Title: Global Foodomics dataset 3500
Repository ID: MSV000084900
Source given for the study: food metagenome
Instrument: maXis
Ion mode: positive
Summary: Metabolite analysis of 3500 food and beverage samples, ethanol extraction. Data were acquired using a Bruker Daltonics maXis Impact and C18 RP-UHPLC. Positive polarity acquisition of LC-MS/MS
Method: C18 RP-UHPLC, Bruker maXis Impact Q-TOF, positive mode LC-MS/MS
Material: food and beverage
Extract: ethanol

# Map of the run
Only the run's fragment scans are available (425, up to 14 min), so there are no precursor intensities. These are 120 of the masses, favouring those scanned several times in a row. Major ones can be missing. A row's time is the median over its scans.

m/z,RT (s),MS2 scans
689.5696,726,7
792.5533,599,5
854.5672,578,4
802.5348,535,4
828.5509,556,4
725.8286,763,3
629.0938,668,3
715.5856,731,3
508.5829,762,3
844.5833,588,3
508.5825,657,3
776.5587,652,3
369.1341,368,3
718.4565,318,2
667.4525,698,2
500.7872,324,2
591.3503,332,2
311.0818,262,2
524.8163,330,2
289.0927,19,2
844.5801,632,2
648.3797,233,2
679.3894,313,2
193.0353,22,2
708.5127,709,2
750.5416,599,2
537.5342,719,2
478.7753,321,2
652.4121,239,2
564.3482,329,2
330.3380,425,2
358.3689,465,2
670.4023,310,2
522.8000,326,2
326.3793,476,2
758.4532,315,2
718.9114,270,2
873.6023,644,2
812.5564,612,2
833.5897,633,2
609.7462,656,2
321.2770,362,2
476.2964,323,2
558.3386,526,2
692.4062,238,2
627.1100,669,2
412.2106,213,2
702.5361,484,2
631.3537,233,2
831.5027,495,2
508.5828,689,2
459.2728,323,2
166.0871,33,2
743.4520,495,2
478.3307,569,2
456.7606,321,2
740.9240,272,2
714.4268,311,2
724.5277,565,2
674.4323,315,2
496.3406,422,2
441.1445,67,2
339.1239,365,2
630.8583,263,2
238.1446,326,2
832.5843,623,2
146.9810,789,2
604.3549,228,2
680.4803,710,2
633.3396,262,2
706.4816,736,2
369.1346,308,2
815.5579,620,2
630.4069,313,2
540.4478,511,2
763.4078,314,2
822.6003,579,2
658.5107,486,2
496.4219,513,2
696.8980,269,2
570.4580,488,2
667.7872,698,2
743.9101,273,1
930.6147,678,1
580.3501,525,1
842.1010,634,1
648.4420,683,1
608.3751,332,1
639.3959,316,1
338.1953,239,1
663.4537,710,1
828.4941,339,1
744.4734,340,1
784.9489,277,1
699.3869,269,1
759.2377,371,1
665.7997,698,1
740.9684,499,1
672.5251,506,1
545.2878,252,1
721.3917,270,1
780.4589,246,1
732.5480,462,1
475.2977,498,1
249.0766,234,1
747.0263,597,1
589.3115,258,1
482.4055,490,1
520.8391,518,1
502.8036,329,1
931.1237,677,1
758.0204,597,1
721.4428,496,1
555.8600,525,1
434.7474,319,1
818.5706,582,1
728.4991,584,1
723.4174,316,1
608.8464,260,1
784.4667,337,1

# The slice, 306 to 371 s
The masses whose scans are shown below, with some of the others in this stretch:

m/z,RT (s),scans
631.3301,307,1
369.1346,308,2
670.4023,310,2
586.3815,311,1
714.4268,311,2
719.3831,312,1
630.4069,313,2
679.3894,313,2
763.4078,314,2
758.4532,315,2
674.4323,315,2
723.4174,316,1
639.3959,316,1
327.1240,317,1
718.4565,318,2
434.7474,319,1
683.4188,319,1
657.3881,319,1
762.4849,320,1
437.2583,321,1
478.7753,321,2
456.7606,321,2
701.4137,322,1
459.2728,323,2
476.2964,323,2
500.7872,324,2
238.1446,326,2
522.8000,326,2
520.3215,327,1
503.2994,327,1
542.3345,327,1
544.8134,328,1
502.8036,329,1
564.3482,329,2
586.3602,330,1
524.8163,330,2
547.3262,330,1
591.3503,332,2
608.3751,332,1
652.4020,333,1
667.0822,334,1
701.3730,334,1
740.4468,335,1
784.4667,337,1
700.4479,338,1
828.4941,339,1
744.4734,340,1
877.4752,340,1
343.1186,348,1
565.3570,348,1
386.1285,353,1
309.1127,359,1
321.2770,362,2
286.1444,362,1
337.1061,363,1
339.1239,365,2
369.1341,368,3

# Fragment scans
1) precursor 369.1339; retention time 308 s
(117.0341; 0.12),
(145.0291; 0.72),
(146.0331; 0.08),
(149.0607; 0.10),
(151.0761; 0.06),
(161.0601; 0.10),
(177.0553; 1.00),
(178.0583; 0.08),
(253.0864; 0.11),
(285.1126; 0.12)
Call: C21H20O6, seen as [M+H]+. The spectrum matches curcumin, COc1cc(C=CC(=O)CC(=O)C=Cc2ccc(O)c(OC)c2)ccc1O (MSI level 2). Alternative with the same formula: COc1cc(C=CC(=O)C=C(O)C=Cc2ccc(O)c(OC)c2)ccc1O.
Annotated peaks: m/z 117.0341 C8H5O+; m/z 145.0291 C9H5O2+; m/z 149.0607 C9H9O2+; m/z 151.0761 C9H11O2+; m/z 161.0601 C10H9O2+; m/z 177.0553 C10H9O3+; m/z 253.0864 C16H13O3+; m/z 285.1126 C17H17O4+

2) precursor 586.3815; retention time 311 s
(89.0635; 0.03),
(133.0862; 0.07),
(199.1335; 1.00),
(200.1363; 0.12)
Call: Ion C27H56NO12+, likely [M+NH4]+ of C27H52O12; structure open.
Annotated peaks: m/z 199.1335 C11H19O3+

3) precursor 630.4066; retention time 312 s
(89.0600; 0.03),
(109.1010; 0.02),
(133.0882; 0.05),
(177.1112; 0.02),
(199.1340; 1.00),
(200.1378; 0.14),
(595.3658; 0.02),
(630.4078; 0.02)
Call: Best ion formula, uncertain: C29H60NO13+.
Annotated peaks: m/z 199.1340 C11H19O3+; m/z 630.4078 C29H60NO13+ precursor

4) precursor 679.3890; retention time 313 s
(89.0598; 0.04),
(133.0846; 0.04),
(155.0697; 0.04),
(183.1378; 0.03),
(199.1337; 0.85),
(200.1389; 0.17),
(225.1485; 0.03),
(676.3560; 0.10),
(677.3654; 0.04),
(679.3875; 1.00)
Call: Ion C31H60NaO14+, likely [M+Na]+ of C31H60O14; structure open. Another ion of the same compound would help confirm this.
Annotated peaks: m/z 89.0598 C4H9O2+; m/z 155.0697 C6H12NaO3+; m/z 199.1337 C11H19O3+; m/z 679.3875 C31H60NaO14+ precursor

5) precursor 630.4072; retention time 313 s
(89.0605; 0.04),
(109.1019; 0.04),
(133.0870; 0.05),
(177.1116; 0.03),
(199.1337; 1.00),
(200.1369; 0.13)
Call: Best ion formula, uncertain: C29H60NO13+.
Annotated peaks: m/z 109.1019 C8H13+; m/z 199.1337 C11H19O3+

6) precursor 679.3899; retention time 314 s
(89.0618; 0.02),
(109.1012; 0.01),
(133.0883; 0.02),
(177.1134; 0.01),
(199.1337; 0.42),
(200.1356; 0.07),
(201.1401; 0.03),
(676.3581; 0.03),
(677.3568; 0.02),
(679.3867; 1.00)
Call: Ion C31H60NaO14+, likely [M+Na]+ of C31H60O14; structure open. Another ion of the same compound would help confirm this.
Annotated peaks: m/z 199.1337 C11H19O3+; m/z 679.3867 C31H60NaO14+ precursor

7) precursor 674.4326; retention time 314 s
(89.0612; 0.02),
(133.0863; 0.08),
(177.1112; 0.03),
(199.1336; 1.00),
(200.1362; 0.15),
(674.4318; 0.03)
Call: Elutes with scan 4, and together they fit one molecule, C31H60O14, as [M+Na]+ there and [M+NH4]+ here. So this ion is probably C31H64NO14+.
Annotated peaks: m/z 199.1336 C11H19O3+; m/z 674.4318 C31H64NO14+ precursor

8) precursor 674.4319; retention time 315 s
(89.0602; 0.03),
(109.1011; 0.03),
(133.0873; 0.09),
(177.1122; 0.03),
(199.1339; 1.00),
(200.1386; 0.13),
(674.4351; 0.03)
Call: Comes out with scan 4, and the two masses fit one molecule, C31H60O14, as [M+Na]+ there and [M+NH4]+ here. So this ion is probably C31H64NO14+.
Annotated peaks: m/z 199.1339 C11H19O3+; m/z 674.4351 C31H64NO14+ precursor

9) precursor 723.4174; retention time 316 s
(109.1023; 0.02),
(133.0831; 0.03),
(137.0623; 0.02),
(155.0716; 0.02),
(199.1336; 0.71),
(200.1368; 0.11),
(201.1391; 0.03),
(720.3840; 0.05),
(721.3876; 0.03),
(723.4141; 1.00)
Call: Best ion formula, uncertain: C33H64NaO15+. Another ion of the same compound would help confirm this.
Annotated peaks: m/z 199.1336 C11H19O3+; m/z 723.4141 C33H64NaO15+ precursor

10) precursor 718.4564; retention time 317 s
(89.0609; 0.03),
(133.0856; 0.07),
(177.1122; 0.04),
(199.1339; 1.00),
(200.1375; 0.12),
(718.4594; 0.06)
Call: Ion C33H68NO15+, likely [M+NH4]+ of C33H64O15; structure open.
Annotated peaks: m/z 199.1339 C11H19O3+; m/z 718.4594 C33H68NO15+ precursor

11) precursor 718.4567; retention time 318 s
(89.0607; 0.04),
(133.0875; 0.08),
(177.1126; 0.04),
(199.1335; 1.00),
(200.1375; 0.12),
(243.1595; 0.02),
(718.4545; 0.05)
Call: Ion C33H68NO15+, likely [M+NH4]+ of C33H64O15; structure open.
Annotated peaks: m/z 89.0607 C4H9O2+; m/z 177.1126 C8H17O4+; m/z 199.1335 C11H19O3+; m/z 718.4545 C33H68NO15+ precursor

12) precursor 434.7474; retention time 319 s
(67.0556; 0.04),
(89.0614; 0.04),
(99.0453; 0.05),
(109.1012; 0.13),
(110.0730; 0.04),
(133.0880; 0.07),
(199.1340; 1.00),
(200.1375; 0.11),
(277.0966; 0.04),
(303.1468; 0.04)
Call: By mass alone: 109.1012 C8H13+, 99.0453 C5H7O2+.

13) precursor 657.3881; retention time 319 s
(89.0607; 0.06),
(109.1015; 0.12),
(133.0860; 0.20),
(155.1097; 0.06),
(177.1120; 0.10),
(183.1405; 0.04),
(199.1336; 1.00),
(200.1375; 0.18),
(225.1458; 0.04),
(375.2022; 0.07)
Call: By mass alone: 109.1015 C8H13+, 89.0607 C4H9O2+.

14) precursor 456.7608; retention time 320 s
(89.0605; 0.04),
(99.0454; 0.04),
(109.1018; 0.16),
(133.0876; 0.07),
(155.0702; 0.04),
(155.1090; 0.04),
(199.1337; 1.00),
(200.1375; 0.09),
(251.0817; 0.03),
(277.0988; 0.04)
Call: By mass alone: 109.1018 C8H13+.

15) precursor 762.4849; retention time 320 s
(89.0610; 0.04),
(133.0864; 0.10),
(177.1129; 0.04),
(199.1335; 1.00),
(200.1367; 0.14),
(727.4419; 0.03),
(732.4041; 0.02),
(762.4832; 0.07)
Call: Best ion formula, uncertain: C35H72NO16+.
Annotated peaks: m/z 89.0610 C4H9O2+; m/z 177.1129 C8H17O4+; m/z 199.1335 C11H19O3+; m/z 762.4832 C35H72NO16+ precursor

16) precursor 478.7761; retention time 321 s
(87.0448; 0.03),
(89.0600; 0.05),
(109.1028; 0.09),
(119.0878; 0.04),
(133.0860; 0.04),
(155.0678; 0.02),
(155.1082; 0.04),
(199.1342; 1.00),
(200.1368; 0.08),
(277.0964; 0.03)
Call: By mass alone: 109.1028 C8H13+, 89.0600 C4H9O2+.

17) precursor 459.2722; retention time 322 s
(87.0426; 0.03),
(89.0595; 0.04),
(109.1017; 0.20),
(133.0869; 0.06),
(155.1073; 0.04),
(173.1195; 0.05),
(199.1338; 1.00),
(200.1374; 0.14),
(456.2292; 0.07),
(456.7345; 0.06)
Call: By mass alone: 109.1017 C8H13+.

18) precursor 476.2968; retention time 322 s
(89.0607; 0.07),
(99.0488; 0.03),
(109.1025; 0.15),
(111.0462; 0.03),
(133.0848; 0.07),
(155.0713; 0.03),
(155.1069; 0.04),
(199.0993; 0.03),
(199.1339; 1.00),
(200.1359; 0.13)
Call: By mass alone: 109.1025 C8H13+, 89.0607 C4H9O2+.

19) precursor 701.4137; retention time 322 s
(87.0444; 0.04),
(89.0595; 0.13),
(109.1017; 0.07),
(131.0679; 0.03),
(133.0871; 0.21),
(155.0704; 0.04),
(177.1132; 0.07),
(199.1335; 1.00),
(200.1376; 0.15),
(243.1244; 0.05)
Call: By mass alone: 109.1017 C8H13+, 89.0595 C4H9O2+.

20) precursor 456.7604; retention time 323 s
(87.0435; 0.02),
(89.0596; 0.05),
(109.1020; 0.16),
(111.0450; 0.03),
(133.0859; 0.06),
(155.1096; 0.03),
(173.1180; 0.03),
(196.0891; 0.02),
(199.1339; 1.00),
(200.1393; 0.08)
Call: By mass alone: 109.1020 C8H13+, 89.0596 C4H9O2+.

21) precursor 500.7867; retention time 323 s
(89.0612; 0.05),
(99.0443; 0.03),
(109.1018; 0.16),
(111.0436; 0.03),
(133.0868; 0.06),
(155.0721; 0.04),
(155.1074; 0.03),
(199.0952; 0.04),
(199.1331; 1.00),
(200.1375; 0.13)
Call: By mass alone: 109.1018 C8H13+, 89.0612 C4H9O2+.

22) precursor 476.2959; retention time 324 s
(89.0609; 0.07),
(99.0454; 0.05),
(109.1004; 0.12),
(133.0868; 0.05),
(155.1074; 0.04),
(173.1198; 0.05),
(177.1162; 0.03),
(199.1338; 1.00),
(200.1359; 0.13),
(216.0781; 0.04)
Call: By mass alone: 99.0454 C5H7O2+, 89.0609 C4H9O2+.

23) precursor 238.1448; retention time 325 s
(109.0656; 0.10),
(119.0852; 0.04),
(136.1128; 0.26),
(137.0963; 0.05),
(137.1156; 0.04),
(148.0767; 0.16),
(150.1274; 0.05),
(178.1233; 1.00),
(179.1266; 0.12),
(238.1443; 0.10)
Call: Ion C13H20NO3+, likely [M+H]+ of C13H19NO3; structure open.
Annotated peaks: m/z 109.0656 C7H9O+; m/z 136.1128 C9H14N+; m/z 137.0963 C9H13O+; m/z 148.0767 C9H10NO+; m/z 178.1233 C11H16NO+; m/z 238.1443 C13H20NO3+ precursor

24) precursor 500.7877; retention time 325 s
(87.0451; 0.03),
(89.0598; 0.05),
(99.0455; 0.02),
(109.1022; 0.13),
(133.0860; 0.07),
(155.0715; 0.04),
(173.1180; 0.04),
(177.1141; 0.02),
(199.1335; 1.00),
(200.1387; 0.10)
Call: By mass alone: 109.1022 C8H13+, 89.0598 C4H9O2+.

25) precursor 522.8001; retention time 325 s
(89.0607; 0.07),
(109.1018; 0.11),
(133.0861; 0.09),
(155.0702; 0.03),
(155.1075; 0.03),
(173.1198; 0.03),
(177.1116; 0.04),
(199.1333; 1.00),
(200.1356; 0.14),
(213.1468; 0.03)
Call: By mass alone: 109.1018 C8H13+, 89.0607 C4H9O2+.

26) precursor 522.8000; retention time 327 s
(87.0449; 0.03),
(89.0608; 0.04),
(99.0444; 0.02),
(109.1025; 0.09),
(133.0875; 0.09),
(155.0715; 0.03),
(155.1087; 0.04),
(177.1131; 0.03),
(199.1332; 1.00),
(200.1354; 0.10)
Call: By mass alone: 109.1025 C8H13+.

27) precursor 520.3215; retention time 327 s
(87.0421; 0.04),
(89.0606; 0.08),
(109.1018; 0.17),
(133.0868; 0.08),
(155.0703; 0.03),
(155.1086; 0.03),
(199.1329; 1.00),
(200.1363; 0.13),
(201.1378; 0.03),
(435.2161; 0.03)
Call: By mass alone: 109.1018 C8H13+, 89.0606 C4H9O2+.

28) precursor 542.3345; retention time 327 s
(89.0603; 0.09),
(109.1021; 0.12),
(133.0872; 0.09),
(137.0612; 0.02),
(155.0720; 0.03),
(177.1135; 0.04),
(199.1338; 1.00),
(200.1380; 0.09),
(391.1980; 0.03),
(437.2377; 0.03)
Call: By mass alone: 109.1021 C8H13+, 89.0603 C4H9O2+.

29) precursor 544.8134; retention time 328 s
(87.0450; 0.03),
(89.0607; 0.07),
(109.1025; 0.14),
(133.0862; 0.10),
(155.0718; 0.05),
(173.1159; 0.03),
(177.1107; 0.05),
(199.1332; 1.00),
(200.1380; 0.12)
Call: By mass alone: 109.1025 C8H13+, 89.0607 C4H9O2+.

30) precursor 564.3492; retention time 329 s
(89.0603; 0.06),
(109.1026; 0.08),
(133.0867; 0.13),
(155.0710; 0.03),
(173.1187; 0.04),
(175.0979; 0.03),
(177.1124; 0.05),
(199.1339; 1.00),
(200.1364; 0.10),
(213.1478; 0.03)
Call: By mass alone: 109.1026 C8H13+, 89.0603 C4H9O2+.

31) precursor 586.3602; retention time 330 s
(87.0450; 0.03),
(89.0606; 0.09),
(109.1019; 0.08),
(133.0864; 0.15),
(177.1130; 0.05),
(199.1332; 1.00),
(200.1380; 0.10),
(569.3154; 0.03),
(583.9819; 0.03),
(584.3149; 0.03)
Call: By mass alone: 109.1019 C8H13+, 89.0606 C4H9O2+.

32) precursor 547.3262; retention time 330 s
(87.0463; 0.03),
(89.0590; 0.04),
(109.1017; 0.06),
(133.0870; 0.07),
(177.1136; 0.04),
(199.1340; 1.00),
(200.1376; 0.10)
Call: By mass alone: 109.1017 C8H13+.

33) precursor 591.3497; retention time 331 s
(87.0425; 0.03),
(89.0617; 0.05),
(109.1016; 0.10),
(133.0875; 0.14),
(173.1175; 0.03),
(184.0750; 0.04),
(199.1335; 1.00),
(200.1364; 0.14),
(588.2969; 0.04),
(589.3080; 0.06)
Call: By mass alone: 109.1016 C8H13+.

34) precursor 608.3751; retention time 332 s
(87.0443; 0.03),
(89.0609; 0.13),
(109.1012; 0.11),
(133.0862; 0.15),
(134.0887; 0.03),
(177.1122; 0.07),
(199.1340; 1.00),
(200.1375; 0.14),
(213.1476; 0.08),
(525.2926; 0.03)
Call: By mass alone: 109.1012 C8H13+, 89.0609 C4H9O2+.

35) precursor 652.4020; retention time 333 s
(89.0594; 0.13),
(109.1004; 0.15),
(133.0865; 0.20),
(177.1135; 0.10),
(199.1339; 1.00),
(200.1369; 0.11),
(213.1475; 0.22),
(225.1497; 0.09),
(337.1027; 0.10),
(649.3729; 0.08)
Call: By mass alone: 89.0594 C4H9O2+.

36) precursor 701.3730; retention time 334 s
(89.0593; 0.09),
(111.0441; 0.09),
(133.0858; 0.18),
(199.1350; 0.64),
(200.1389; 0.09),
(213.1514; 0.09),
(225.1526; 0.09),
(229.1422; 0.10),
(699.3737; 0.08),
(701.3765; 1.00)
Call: By mass alone: 89.0593 C4H9O2+.

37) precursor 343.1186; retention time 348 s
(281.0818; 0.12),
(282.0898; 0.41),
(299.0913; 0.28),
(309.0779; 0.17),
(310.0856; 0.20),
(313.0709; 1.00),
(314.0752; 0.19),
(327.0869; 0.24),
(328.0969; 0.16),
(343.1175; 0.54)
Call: Scutellarein tetramethyl ether, C19H18O6, [M+H]+, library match (level 2). SMILES COc1ccc(-c2cc(=O)c3c(OC)c(OC)c(OC)cc3o2)cc1 Ambiguous: zapotin (COc1cccc(OC)c1-c1cc(=O)c2c(OC)c(OC)ccc2o1) fits too.
Annotated peaks: m/z 281.0818 C17H13O4+; m/z 282.0898 C17H14O4+•; m/z 299.0913 C17H15O5+; m/z 309.0779 C18H13O5+; m/z 310.0856 C18H14O5+•; m/z 313.0709 C17H13O6+; m/z 327.0869 C18H15O6+; m/z 328.0969 C18H16O6+•; m/z 343.1175 C19H19O6+ precursor

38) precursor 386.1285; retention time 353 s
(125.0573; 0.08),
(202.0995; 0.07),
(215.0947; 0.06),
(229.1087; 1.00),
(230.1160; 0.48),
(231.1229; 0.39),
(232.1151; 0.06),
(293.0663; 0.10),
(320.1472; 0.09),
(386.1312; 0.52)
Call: Ion C18H20N5O3S+, likely [M+H]+ of C18H19N5O3S; structure open.
Annotated peaks: m/z 202.0995 C11H12N3O+; m/z 215.0947 C11H11N4O+; m/z 229.1087 C12H13N4O+; m/z 231.1229 C15H19S+; m/z 386.1312 C18H20N5O3S+ precursor
Candidates for C18H19N5O3S [M+H]+, with the chance of each: Nc1ccc(S(=O)(=O)Nc2nc3ccccc3nc2N2CCOCC2)cc1, p=11%; not listed, p=89%

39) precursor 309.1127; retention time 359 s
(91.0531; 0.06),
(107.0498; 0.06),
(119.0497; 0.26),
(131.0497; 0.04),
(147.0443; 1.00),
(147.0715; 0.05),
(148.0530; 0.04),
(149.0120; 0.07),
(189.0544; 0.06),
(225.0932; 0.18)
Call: Neutral formula C19H16O4 ([M+H]+); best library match Bisdemethoxycurcumin, SMILES O=C(C=Cc1ccc(O)cc1)CC(=O)C=Cc1ccc(O)cc1.
Annotated peaks: m/z 107.0498 C7H7O+; m/z 119.0497 C8H7O+ (piece *C=Cc1ccc(O)cc1); m/z 131.0497 C9H7O+; m/z 147.0443 C9H7O2+ coumaroyl acylium; m/z 225.0932 C15H13O2+

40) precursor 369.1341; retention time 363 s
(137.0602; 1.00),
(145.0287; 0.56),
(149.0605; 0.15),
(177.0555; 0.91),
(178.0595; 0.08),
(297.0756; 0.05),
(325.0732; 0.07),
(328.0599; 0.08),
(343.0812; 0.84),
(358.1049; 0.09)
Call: Tentatively curcumin, COc1cc(C=CC(=O)CC(=O)C=Cc2ccc(O)c(OC)c2)ccc1O (C21H20O6, [M+H]+).
Annotated peaks: m/z 137.0602 C8H9O2+; m/z 145.0287 C9H5O2+; m/z 149.0605 C9H9O2+; m/z 177.0555 C10H9O3+; m/z 297.0756 C17H13O5+; m/z 325.0732 C18H13O6+
Candidates for C21H20O6 [M+H]+, with the chance of each: curcumin, COc1cc(C=CC(=O)CC(=O)C=Cc2ccc(O)c(OC)c2)ccc1O, p=51%; COc1ccc(C=CC(=O)CC(=O)C=Cc2cccc(O)c2OC)cc1O, p=23%; 1,7-bis(2-hydroxy-5-methoxyphenyl)hepta-1,6-diene-3,5-dione, COc1ccc(O)c(C=CC(=O)CC(=O)C=Cc2cc(OC)ccc2O)c1, p=9%; not listed, p=17%

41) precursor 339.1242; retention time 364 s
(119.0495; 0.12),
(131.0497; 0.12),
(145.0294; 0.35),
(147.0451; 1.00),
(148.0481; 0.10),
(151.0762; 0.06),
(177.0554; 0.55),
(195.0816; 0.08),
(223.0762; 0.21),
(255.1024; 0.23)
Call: Level 2: Demethoxycurcumin | C20H18O5 | [M+H]+ | COc1cc(C=CC(=O)CC(=O)C=Cc2ccc(O)cc2)ccc1O.
Annotated peaks: m/z 119.0495 C8H7O+ (piece *C=Cc1ccc(O)cc1); m/z 131.0497 C9H7O+; m/z 145.0294 C9H5O2+; m/z 147.0451 C9H7O2+ coumaroyl acylium; m/z 151.0762 C9H11O2+; m/z 177.0554 C10H9O3+ feruloyl acylium; m/z 195.0816 C14H11O+; m/z 223.0762 C15H11O2+; m/z 255.1024 C16H15O3+

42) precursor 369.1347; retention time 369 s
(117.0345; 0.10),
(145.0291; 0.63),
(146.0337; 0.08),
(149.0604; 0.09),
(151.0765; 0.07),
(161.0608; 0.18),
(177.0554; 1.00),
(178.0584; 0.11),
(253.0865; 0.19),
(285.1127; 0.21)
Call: [M+H]+ of curcumin (C21H20O6); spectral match. Oc1ccc(C=CC(=O)CC(=O)C=Cc2ccc(O)c(OC)c2)cc1OC Ambiguous: COc1cc(C=CC(=O)C=C(O)C=Cc2ccc(O)c(OC)c2)ccc1O fits too.
Annotated peaks: m/z 117.0345 C8H5O+; m/z 145.0291 C9H5O2+; m/z 149.0604 C9H9O2+; m/z 151.0765 C9H11O2+; m/z 161.0608 C10H9O2+; m/z 177.0554 C10H9O3+; m/z 253.0865 C16H13O3+; m/z 285.1127 C17H17O4+

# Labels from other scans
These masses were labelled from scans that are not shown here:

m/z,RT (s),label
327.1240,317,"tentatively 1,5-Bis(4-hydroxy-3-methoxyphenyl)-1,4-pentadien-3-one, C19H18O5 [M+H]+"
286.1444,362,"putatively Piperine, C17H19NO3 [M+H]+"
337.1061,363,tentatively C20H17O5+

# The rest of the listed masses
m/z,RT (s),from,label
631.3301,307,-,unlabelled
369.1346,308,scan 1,"putatively curcumin or an isomer, C21H20O6 [M+H]+"
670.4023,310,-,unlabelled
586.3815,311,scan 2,"probably C27H52O12 [M+NH4]+, in a PEG-type series, so probably a contaminant"
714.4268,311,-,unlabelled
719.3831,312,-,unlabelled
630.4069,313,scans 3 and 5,"tentatively C29H60NO13+, in a PEG-type series, so probably a contaminant"
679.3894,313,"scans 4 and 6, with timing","probably [M+Na]+ of the molecule that gives 674.4323 (C31H60O14), in a PEG-type series, so probably a contaminant"
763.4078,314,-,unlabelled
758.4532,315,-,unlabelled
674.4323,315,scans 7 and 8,"probably C31H60O14 [M+NH4]+, in a PEG-type series, so probably a contaminant"
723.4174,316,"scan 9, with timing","probably [M+Na]+ of the molecule that gives 718.4565 (C33H64O15), in a PEG-type series, so probably a contaminant"
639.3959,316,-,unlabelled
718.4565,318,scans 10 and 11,"probably C33H64O15 [M+NH4]+, in a PEG-type series, so probably a contaminant"
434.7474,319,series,"likely an ethoxylated polymer, one of a series 44.026 Da apart in neutral mass"
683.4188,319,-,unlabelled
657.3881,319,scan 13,unlabelled
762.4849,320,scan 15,"tentatively C35H72NO16+, in a PEG-type series, so probably a contaminant"
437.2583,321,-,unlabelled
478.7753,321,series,"likely an ethoxylated polymer, one of a series 44.026 Da apart in neutral mass"
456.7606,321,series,"likely an ethoxylated polymer, one of a series 44.026 Da apart in neutral mass"
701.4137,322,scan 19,unlabelled
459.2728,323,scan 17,unlabelled
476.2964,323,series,"likely an ethoxylated polymer, one of a series 44.026 Da apart in neutral mass"
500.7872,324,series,"likely an ethoxylated polymer, one of a series 44.026 Da apart in neutral mass"
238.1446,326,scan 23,probably C13H19NO3 [M+H]+
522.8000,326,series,"likely an ethoxylated polymer, one of a series 44.026 Da apart in neutral mass"
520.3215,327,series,"likely an ethoxylated polymer, one of a series 44.026 Da apart in neutral mass"
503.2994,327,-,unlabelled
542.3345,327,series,"likely an ethoxylated polymer, one of a series 44.026 Da apart in neutral mass"
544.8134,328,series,"likely an ethoxylated polymer, one of a series 44.026 Da apart in neutral mass"
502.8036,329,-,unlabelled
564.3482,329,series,"likely an ethoxylated polymer, one of a series 44.026 Da apart in neutral mass"
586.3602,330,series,"likely an ethoxylated polymer, one of a series 44.026 Da apart in neutral mass"
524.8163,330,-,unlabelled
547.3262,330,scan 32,unlabelled
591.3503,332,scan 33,unlabelled
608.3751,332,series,"likely an ethoxylated polymer, one of a series 44.026 Da apart in neutral mass"
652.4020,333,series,"likely an ethoxylated polymer, one of a series 44.026 Da apart in neutral mass"
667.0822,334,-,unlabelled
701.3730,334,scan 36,unlabelled
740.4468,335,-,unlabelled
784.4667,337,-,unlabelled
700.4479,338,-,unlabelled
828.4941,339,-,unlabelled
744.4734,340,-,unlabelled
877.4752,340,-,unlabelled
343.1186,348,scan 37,"putatively Scutellarein tetramethyl ether or an isomer, C19H18O6 [M+H]+"
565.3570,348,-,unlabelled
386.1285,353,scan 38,probably C18H19N5O3S [M+H]+
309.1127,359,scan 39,"putatively Bisdemethoxycurcumin, C19H16O4 [M+H]+"
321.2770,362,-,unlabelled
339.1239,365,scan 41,"putatively Demethoxycurcumin, C20H18O5 [M+H]+"
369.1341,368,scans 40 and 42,"putatively curcumin or an isomer, C21H20O6 [M+H]+"

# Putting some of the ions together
- At 315 s, 2 masses probably come from one molecule, C31H60O14, in a PEG-type series, so probably a contaminant: 674.4323 [M+NH4]+ and 679.3894 [M+Na]+.
- At 318 s, 2 masses probably come from one molecule, C33H64O15, in a PEG-type series, so probably a contaminant: 718.4565 [M+NH4]+ and 723.4174 [M+Na]+.